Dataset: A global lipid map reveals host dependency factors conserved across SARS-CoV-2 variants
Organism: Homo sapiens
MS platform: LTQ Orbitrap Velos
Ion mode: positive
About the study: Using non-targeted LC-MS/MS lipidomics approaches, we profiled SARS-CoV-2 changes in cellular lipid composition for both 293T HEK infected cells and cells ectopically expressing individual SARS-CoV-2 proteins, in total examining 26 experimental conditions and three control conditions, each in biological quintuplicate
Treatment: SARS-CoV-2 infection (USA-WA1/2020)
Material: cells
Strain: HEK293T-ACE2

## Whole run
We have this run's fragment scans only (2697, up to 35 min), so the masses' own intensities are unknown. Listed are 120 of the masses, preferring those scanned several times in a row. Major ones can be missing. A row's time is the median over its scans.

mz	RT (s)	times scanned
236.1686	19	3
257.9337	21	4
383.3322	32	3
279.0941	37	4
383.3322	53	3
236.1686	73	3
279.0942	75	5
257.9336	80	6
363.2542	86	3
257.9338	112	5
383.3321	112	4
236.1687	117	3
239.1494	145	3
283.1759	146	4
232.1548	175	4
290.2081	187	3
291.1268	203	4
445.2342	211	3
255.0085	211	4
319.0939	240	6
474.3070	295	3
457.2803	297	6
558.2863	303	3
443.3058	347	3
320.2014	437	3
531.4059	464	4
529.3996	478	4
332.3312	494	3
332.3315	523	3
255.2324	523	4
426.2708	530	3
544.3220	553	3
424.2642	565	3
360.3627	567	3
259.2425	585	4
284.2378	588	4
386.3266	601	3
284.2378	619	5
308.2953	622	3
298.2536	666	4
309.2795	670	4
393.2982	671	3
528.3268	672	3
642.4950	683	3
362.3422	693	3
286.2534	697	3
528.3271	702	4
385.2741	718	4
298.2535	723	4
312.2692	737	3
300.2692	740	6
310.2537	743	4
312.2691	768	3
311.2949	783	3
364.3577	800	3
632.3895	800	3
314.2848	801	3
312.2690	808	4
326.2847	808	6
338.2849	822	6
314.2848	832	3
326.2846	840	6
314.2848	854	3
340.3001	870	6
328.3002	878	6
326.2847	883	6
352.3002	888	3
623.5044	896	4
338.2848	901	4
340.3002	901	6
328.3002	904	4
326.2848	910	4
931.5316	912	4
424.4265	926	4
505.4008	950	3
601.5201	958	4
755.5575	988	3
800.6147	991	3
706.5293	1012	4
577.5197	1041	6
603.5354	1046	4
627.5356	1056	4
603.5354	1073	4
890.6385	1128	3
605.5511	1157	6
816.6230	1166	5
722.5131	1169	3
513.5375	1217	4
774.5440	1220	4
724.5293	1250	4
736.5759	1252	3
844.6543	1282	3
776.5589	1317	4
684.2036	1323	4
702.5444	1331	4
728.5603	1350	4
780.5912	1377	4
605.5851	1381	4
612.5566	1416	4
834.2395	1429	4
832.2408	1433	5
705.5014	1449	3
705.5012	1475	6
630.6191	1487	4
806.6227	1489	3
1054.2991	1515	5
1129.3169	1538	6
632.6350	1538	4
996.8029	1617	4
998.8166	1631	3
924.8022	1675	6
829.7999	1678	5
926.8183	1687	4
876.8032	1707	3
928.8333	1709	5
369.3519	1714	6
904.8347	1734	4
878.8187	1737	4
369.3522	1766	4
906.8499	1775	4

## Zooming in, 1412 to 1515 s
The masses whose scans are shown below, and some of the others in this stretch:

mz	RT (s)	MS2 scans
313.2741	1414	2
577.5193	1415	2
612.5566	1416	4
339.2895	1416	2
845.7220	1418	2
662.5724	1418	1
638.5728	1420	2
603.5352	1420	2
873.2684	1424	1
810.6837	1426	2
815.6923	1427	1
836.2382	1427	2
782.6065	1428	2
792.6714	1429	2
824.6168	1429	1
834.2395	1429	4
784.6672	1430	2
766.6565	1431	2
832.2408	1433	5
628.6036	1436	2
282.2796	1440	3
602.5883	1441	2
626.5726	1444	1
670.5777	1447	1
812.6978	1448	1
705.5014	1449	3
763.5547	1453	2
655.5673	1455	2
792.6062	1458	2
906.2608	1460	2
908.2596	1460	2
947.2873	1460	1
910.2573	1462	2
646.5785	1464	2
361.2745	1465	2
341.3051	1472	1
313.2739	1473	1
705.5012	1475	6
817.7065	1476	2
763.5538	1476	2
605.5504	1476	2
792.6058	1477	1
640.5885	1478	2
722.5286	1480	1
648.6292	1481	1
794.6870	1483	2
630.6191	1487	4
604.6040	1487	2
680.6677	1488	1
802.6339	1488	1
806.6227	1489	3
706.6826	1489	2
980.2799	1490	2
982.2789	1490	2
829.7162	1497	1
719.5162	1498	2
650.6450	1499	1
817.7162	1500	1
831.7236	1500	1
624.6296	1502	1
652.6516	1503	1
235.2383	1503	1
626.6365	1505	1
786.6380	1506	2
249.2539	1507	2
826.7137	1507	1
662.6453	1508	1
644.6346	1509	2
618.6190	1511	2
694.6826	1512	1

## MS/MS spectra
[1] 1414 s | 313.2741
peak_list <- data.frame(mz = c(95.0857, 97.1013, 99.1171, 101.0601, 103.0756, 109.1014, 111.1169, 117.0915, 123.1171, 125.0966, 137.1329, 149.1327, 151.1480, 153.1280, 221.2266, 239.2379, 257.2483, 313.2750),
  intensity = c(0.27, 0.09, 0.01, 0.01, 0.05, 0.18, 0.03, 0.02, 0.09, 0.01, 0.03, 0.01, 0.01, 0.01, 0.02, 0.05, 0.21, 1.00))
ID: Composition C19H37O3+; not identified further. Estimated probability 1.00.
Assigned peaks: 313.2750 precursor; 257.2483 C16H33O2+ loss of C3H4O; 239.2379 C16H31O+ loss of C3H6O2; 221.2266 C16H29+ loss of C3H8O3; 153.1280 C10H17O+; 151.1480 C11H19+; 137.1329 C10H17+; 123.1171 C9H15+; 117.0915 C6H13O2+; 111.1169 C8H15+; 109.1014 C8H13+; 103.0756 C5H11O2+; 97.1013 C7H13+; 95.0857 C7H11+

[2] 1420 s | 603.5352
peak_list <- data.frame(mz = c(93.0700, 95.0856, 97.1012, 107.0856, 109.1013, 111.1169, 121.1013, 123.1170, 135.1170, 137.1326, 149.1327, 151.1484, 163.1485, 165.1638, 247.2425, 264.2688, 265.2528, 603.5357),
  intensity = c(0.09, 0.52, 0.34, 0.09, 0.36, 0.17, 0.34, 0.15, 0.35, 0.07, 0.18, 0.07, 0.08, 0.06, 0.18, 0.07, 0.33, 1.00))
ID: Ion C39H71O4+, likely [M+H-H2O]+ of C39H72O5; structure open. Estimated probability 0.96.
Assigned peaks: 603.5357 precursor; 265.2528 C18H33O+; 247.2425 C18H31+; 165.1638 C12H21+; 163.1485 C12H19+; 151.1484 C11H19+; 149.1327 C11H17+; 137.1326 C10H17+; 135.1170 C10H15+; 123.1170 C9H15+; 121.1013 C9H13+; 111.1169 C8H15+; 109.1013 C8H13+; 107.0856 C8H11+; 97.1012 C7H13+; 95.0856 C7H11+; 93.0700 C7H9+

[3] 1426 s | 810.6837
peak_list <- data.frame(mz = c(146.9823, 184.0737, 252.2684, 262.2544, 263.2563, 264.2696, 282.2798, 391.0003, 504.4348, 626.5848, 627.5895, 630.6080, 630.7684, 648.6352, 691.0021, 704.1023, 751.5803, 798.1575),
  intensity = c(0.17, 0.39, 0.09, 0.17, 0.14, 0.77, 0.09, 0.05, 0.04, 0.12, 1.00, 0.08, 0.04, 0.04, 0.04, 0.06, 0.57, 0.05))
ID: Level 3: HexCer 18:1;O2/24:1 | C48H91NO8 | [M+H]+.
Assigned peaks: 282.2798 C18H36NO+; 264.2696 C18H34N+; 262.2544 C18H32N+; 252.2684 C17H34N+

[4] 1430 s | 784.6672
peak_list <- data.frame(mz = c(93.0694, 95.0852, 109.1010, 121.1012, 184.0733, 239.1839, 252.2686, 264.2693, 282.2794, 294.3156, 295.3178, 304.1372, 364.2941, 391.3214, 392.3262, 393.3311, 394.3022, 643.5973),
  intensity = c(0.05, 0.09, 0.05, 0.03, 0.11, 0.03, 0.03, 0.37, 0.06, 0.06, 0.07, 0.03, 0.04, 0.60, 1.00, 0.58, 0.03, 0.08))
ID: Fragments are those of a hexosylceramide. Mass fits HexCer 18:1;O2/22:0, C46H89NO8, as [M+H]+.
Assigned peaks: 391.3214 C25H43O3+; 294.3156 C20H40N+; 282.2794 C18H36NO+; 264.2693 C18H34N+; 109.1010 C8H13+; 95.0852 C7H11+; 93.0694 C7H9+

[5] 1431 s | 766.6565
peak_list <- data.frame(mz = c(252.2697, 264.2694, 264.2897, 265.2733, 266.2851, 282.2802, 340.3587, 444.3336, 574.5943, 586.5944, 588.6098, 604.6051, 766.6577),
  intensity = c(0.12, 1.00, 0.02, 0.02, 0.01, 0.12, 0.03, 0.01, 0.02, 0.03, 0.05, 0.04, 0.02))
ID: Ion C46H88NO7+, likely [M+H-H2O]+ of C46H89NO8; structure open. Estimated probability 0.99.
Assigned peaks: 766.6577 precursor; 588.6098 C40H78NO+; 282.2802 C18H36NO+; 264.2694 C18H34N+; 252.2697 C17H34N+

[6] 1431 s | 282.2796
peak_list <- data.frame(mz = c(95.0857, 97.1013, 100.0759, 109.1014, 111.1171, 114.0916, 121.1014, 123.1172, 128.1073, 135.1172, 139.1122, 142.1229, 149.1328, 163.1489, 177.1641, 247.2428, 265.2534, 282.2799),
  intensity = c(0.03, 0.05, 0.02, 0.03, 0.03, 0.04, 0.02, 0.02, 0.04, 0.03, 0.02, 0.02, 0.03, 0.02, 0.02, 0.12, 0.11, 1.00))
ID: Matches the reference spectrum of FA 18:1 amide: C18H35NO, ion [M+H]+.
Assigned peaks: 282.2799 precursor; 265.2534 C18H33O+ loss of NH3; 247.2428 C18H31+ loss of H2O + NH3; 149.1328 C11H17+; 142.1229 C8H16NO+; 139.1122 C9H15O+; 135.1172 C10H15+; 128.1073 C7H14NO+; 123.1172 C9H15+; 121.1014 C9H13+; 114.0916 C6H12NO+; 111.1171 C8H15+; 109.1014 C8H13+; 100.0759 C5H10NO+; 97.1013 C7H13+; 95.0857 C7H11+

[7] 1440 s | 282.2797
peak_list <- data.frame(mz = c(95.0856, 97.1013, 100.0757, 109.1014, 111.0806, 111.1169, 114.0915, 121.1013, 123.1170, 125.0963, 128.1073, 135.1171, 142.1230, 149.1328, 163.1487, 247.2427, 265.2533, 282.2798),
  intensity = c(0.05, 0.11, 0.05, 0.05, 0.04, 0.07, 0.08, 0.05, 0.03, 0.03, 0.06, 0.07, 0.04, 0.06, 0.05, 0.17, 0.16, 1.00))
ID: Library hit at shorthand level: FA 18:1 amide | C18H35NO | [M+H]+.
Assigned peaks: 282.2798 precursor; 265.2533 C18H33O+ loss of NH3; 247.2427 C18H31+ loss of H2O + NH3; 149.1328 C11H17+; 142.1230 C8H16NO+; 135.1171 C10H15+; 128.1073 C7H14NO+; 125.0963 C8H13O+; 123.1170 C9H15+; 121.1013 C9H13+; 114.0915 C6H12NO+; 111.1169 C8H15+; 111.0806 C7H11O+; 109.1014 C8H13+; 100.0757 C5H10NO+; 97.1013 C7H13+; 95.0856 C7H11+

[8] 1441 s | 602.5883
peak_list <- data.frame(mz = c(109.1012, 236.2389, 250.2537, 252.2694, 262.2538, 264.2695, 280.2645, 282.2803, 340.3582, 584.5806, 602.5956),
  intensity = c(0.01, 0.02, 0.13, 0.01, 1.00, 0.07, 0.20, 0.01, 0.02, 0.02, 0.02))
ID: Composition C40H76NO2+; not identified further. Estimated probability 1.00. Class: Fatty Acyls.
Assigned peaks: 280.2645 C18H34NO+; 264.2695 C18H34N+; 262.2538 C18H32N+; 250.2537 C17H32N+

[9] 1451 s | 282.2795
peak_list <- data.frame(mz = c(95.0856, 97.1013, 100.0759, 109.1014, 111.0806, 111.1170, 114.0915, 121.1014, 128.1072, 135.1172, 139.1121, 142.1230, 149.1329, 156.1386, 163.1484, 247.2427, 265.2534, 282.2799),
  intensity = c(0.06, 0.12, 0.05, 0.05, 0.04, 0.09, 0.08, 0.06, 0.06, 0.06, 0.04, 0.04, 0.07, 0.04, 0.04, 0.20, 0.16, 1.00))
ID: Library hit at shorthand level: FA 18:1 amide | C18H35NO | [M+H]+. Double-bond position and branching are not determined.
Assigned peaks: 282.2799 precursor; 265.2534 C18H33O+ loss of NH3; 247.2427 C18H31+ loss of H2O + NH3; 156.1386 C9H18NO+; 149.1329 C11H17+; 142.1230 C8H16NO+; 139.1121 C9H15O+; 135.1172 C10H15+; 128.1072 C7H14NO+; 121.1014 C9H13+; 114.0915 C6H12NO+; 111.1170 C8H15+; 111.0806 C7H11O+; 109.1014 C8H13+; 100.0759 C5H10NO+; 97.1013 C7H13+; 95.0856 C7H11+

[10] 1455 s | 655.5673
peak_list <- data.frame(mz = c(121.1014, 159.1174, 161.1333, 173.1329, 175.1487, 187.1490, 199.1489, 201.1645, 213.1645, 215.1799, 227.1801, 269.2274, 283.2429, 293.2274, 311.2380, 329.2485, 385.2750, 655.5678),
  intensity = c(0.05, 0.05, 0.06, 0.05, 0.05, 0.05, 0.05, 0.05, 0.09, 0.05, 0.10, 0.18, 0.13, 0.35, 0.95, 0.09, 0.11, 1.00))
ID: Composition C43H75O4+; not identified further. Estimated probability 0.99.
Assigned peaks: 655.5678 precursor; 385.2750 C25H37O3+; 329.2485 C22H33O2+; 311.2380 C22H31O+; 293.2274 C22H29+; 283.2429 C21H31+; 269.2274 C20H29+; 227.1801 C17H23+; 215.1799 C16H23+; 213.1645 C16H21+; 201.1645 C15H21+; 199.1489 C15H19+; 187.1490 C14H19+; 175.1487 C13H19+; 173.1329 C13H17+; 161.1333 C12H17+; 159.1174 C12H15+; 121.1014 C9H13+

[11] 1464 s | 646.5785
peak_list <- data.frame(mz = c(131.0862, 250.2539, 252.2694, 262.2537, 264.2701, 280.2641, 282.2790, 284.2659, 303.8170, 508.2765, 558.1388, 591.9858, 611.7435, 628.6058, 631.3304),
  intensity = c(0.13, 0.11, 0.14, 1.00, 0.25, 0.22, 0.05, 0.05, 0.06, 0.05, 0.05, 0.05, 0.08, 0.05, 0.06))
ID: Lipid Cer 41:4;O3 (C41H75NO4, [M+H]+); chains and positions are not fixed. Estimated probability 0.90.
Assigned peaks: 282.2790 C18H36NO+; 280.2641 C18H34NO+; 264.2701 C18H34N+; 262.2537 C18H32N+; 252.2694 C17H34N+; 250.2539 C17H32N+; 131.0862 C10H11+

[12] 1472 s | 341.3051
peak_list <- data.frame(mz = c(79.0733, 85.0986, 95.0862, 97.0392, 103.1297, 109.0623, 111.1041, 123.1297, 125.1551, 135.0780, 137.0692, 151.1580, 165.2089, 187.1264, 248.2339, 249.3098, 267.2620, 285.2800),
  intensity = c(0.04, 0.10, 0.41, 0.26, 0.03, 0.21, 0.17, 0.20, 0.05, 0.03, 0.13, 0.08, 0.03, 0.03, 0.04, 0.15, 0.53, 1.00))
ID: Composition C21H41O3+; not identified further. Some main peaks are unassigned, so the spectrum may be mixed.

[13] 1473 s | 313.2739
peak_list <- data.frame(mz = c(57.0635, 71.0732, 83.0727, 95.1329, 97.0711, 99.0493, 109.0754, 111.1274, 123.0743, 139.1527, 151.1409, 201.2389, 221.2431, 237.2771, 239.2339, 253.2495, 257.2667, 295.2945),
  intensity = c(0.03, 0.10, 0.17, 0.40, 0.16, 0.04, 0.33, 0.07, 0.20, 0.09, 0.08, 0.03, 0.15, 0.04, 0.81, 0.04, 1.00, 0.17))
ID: Composition C19H37O3+; not identified further. A better scan would help confirm this. Some main peaks are unassigned, so the spectrum may be mixed.

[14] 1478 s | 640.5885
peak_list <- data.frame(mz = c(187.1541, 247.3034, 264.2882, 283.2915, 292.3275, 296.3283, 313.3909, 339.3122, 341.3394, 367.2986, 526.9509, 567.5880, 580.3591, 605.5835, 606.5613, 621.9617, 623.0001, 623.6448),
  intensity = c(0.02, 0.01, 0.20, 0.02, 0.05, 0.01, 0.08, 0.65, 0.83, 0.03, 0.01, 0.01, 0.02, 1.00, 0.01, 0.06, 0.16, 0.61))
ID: Composition C39H78NO5+; not identified further. A better scan would help confirm this. Some main peaks are unassigned, so the spectrum may be mixed.

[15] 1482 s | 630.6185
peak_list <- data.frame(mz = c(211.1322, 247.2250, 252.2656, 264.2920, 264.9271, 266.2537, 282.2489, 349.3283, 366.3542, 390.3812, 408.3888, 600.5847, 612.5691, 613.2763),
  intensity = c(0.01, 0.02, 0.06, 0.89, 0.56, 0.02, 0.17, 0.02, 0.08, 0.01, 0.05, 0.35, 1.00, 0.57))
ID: Composition C42H80NO2+; not identified further. A better scan would help confirm this. Some main peaks are unassigned, so the spectrum may be mixed.

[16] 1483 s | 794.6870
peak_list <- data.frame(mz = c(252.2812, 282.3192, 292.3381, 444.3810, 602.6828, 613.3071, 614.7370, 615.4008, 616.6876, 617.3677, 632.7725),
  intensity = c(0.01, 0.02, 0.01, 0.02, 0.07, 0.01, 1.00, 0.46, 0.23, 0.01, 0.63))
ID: Composition C48H92NO7+; not identified further. A better scan would help confirm this. Some main peaks are unassigned, so the spectrum may be mixed.

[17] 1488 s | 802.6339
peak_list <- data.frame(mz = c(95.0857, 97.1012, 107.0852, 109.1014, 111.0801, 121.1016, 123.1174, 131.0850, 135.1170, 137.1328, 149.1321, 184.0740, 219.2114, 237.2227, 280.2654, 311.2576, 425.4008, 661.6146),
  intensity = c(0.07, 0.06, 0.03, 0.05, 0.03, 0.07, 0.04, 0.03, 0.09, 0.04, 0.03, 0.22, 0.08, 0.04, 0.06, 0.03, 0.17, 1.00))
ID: Composition C45H89NO8P+; not identified further. Estimated probability 1.00.
Assigned peaks: 661.6146 C43H81O4+; 425.4008 C27H53O3+; 219.2114 C16H27+; 184.0740 C5H15NO4P+; 137.1328 C10H17+; 135.1170 C10H15+; 123.1174 C9H15+; 121.1016 C9H13+; 109.1014 C8H13+; 97.1012 C7H13+; 95.0857 C7H11+

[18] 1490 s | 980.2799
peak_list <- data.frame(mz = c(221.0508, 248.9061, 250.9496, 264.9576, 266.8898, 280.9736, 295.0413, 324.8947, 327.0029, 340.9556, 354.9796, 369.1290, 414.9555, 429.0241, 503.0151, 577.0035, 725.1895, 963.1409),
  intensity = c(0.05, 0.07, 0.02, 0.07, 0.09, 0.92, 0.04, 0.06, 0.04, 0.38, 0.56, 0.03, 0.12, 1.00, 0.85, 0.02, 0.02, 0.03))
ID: Likely siloxane background ion. A better scan would help confirm this. Estimated probability 0.93.

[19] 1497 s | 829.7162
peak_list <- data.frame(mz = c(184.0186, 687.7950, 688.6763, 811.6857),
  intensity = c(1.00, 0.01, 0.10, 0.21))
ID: Tentative composition C48H98N2O6P+. A better scan would help confirm this.

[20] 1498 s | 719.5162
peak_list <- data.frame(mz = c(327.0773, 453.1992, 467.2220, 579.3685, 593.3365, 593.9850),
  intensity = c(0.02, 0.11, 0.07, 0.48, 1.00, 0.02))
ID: Tentative composition C46H72O4P+. A better scan would help confirm this. Some main peaks are unassigned, so the spectrum may be mixed.

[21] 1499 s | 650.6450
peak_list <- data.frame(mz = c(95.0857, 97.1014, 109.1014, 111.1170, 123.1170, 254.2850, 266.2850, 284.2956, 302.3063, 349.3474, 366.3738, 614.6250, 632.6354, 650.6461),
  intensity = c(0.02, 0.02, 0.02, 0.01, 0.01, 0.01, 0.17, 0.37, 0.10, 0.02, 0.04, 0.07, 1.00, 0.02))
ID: Tentatively the lipid Cer 42:1;O2 (C42H83NO3, [M+H]+). Estimated probability 0.67.
Assigned peaks: 650.6461 precursor; 632.6354 C42H82NO2+ loss of H2O; 614.6250 C42H80NO+ loss of 2 H2O; 302.3063 C18H40NO2+; 284.2956 C18H38NO+; 266.2850 C18H36N+

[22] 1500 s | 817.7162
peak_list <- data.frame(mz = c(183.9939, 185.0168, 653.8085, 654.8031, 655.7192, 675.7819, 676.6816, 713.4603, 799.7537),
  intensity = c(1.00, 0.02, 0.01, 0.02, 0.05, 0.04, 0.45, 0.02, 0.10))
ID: Tentative composition C47H98N2O6P+. A better scan would help confirm this.

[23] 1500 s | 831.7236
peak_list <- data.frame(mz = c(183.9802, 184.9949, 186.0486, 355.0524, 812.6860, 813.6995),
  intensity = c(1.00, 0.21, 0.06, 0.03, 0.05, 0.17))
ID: Tentative composition C48H98N2O6P+. What was isolated is the M+2 isotope of that ion.

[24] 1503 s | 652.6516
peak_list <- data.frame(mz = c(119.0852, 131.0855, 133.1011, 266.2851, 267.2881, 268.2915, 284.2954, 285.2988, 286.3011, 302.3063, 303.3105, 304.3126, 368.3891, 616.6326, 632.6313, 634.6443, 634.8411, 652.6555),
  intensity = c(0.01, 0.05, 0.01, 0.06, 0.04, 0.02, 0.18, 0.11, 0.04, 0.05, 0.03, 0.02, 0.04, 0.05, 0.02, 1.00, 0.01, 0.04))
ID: Tentative composition C42H84NO3+. What was isolated is the M+2 isotope of that ion.

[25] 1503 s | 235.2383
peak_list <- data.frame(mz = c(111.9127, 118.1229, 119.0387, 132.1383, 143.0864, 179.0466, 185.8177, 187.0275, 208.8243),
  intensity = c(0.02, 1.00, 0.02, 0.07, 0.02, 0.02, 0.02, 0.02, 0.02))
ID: Tentative composition C12H31N2O2+. Estimated probability 0.71.
Assigned peaks: 132.1383 C7H18NO+; 118.1229 C6H16NO+

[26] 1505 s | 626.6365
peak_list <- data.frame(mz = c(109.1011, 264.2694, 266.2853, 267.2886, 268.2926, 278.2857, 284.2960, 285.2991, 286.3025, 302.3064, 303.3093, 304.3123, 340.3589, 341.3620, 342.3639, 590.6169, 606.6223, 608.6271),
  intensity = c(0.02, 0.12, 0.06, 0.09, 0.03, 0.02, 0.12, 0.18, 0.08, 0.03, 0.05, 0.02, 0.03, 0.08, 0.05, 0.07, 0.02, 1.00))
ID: Tentative composition C40H82NO3+. What was isolated is the M+2 isotope of that ion.

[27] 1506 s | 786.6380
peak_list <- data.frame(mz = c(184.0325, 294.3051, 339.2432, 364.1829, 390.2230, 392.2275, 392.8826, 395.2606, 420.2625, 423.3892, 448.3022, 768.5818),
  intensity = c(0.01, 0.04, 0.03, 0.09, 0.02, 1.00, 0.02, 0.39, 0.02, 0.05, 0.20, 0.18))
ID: Tentative composition C45H89NO7P+.

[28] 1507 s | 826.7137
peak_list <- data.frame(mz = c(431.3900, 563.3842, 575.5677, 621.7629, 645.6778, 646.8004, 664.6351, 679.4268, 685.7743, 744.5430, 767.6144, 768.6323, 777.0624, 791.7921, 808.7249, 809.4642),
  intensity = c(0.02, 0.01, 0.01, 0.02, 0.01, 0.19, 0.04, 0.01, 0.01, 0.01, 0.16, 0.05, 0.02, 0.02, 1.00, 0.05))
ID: Tentative composition C49H96NO8+. A better scan would help confirm this. Some main peaks are unassigned, so the spectrum may be mixed.

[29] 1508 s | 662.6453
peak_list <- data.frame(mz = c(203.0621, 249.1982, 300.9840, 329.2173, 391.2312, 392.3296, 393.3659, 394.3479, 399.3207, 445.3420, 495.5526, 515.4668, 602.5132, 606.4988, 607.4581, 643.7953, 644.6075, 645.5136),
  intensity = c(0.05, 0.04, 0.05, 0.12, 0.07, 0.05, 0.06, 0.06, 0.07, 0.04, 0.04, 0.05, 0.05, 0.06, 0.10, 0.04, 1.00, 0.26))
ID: Tentative composition C43H84NO3+. A better scan would help confirm this.

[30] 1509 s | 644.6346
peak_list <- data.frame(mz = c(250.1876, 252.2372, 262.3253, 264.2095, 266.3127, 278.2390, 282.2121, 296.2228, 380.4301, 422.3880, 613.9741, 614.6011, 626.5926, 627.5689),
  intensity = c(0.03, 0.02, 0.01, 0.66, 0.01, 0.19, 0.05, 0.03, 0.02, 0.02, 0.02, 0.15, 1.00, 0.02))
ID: Composition C43H82NO2+; not identified further. A better scan would help confirm this. Some main peaks are unassigned, so the spectrum may be mixed.

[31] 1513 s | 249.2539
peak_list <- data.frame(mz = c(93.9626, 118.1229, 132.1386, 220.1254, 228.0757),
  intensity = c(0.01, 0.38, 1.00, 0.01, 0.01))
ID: Fragments with one fitting formula: 132.1386 C7H18NO+, 118.1229 C6H16NO+.

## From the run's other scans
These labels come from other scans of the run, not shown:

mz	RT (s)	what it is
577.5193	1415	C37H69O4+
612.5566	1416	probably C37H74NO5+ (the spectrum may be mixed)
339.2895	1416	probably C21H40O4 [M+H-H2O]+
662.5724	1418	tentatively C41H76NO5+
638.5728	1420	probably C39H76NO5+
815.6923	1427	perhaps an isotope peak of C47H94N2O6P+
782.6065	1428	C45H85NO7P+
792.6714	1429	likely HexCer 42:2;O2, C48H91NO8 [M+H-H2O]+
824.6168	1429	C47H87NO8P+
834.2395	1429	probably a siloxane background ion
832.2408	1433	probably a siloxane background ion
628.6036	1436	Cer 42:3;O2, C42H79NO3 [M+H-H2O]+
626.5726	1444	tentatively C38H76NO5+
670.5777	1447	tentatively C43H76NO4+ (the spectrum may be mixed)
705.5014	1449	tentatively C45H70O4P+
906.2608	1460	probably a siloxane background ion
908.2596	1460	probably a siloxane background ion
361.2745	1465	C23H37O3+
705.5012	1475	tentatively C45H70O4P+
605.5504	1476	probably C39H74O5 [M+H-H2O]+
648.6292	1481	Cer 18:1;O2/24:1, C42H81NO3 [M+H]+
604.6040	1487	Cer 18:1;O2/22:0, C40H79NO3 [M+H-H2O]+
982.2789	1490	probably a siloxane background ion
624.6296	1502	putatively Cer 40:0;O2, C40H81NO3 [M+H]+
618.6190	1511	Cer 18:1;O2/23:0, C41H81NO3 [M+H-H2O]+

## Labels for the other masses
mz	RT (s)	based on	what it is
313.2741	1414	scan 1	C19H37O3+
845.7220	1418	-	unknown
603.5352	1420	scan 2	probably C39H72O5 [M+H-H2O]+
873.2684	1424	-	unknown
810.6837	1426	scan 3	HexCer 18:1;O2/24:1, C48H91NO8 [M+H]+
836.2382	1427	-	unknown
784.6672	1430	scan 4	HexCer 18:1;O2/22:0, C46H89NO8 [M+H]+
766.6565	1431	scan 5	probably C46H89NO8 [M+H-H2O]+
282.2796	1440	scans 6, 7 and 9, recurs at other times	putatively FA 18:1 amide, C18H35NO [M+H]+, usually a lab contaminant (perhaps background, or a peak's tail)
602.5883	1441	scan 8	C40H76NO2+
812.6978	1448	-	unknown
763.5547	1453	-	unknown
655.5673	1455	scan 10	C43H75O4+
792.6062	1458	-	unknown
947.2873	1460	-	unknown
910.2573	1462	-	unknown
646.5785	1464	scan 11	Cer 41:4;O3, C41H75NO4 [M+H]+
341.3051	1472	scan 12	probably C21H41O3+ (the spectrum may be mixed)
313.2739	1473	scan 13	probably C19H37O3+ (the spectrum may be mixed)
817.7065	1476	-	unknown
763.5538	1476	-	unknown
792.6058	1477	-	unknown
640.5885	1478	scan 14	probably C39H78NO5+ (the spectrum may be mixed)
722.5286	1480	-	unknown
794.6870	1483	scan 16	probably C48H92NO7+ (the spectrum may be mixed)
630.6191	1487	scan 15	probably C42H80NO2+ (the spectrum may be mixed)
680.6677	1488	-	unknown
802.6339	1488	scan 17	C45H89NO8P+
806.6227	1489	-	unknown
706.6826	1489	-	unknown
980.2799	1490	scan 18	probably a siloxane background ion
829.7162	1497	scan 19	tentatively C48H98N2O6P+
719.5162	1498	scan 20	tentatively C46H72O4P+ (the spectrum may be mixed)
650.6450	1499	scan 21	tentatively Cer 42:1;O2, C42H83NO3 [M+H]+
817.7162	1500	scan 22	tentatively C47H98N2O6P+
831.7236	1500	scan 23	perhaps an isotope peak of C48H98N2O6P+
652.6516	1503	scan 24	perhaps an isotope peak of C42H84NO3+
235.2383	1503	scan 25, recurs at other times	tentatively C12H31N2O2+ (perhaps background, or a peak's tail)
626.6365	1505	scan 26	perhaps an isotope peak of C40H82NO3+
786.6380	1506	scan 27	tentatively C45H89NO7P+
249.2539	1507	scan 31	unknown
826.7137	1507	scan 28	tentatively C49H96NO8+ (the spectrum may be mixed)
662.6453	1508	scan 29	tentatively C43H84NO3+
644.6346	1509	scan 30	probably C43H82NO2+ (the spectrum may be mixed)
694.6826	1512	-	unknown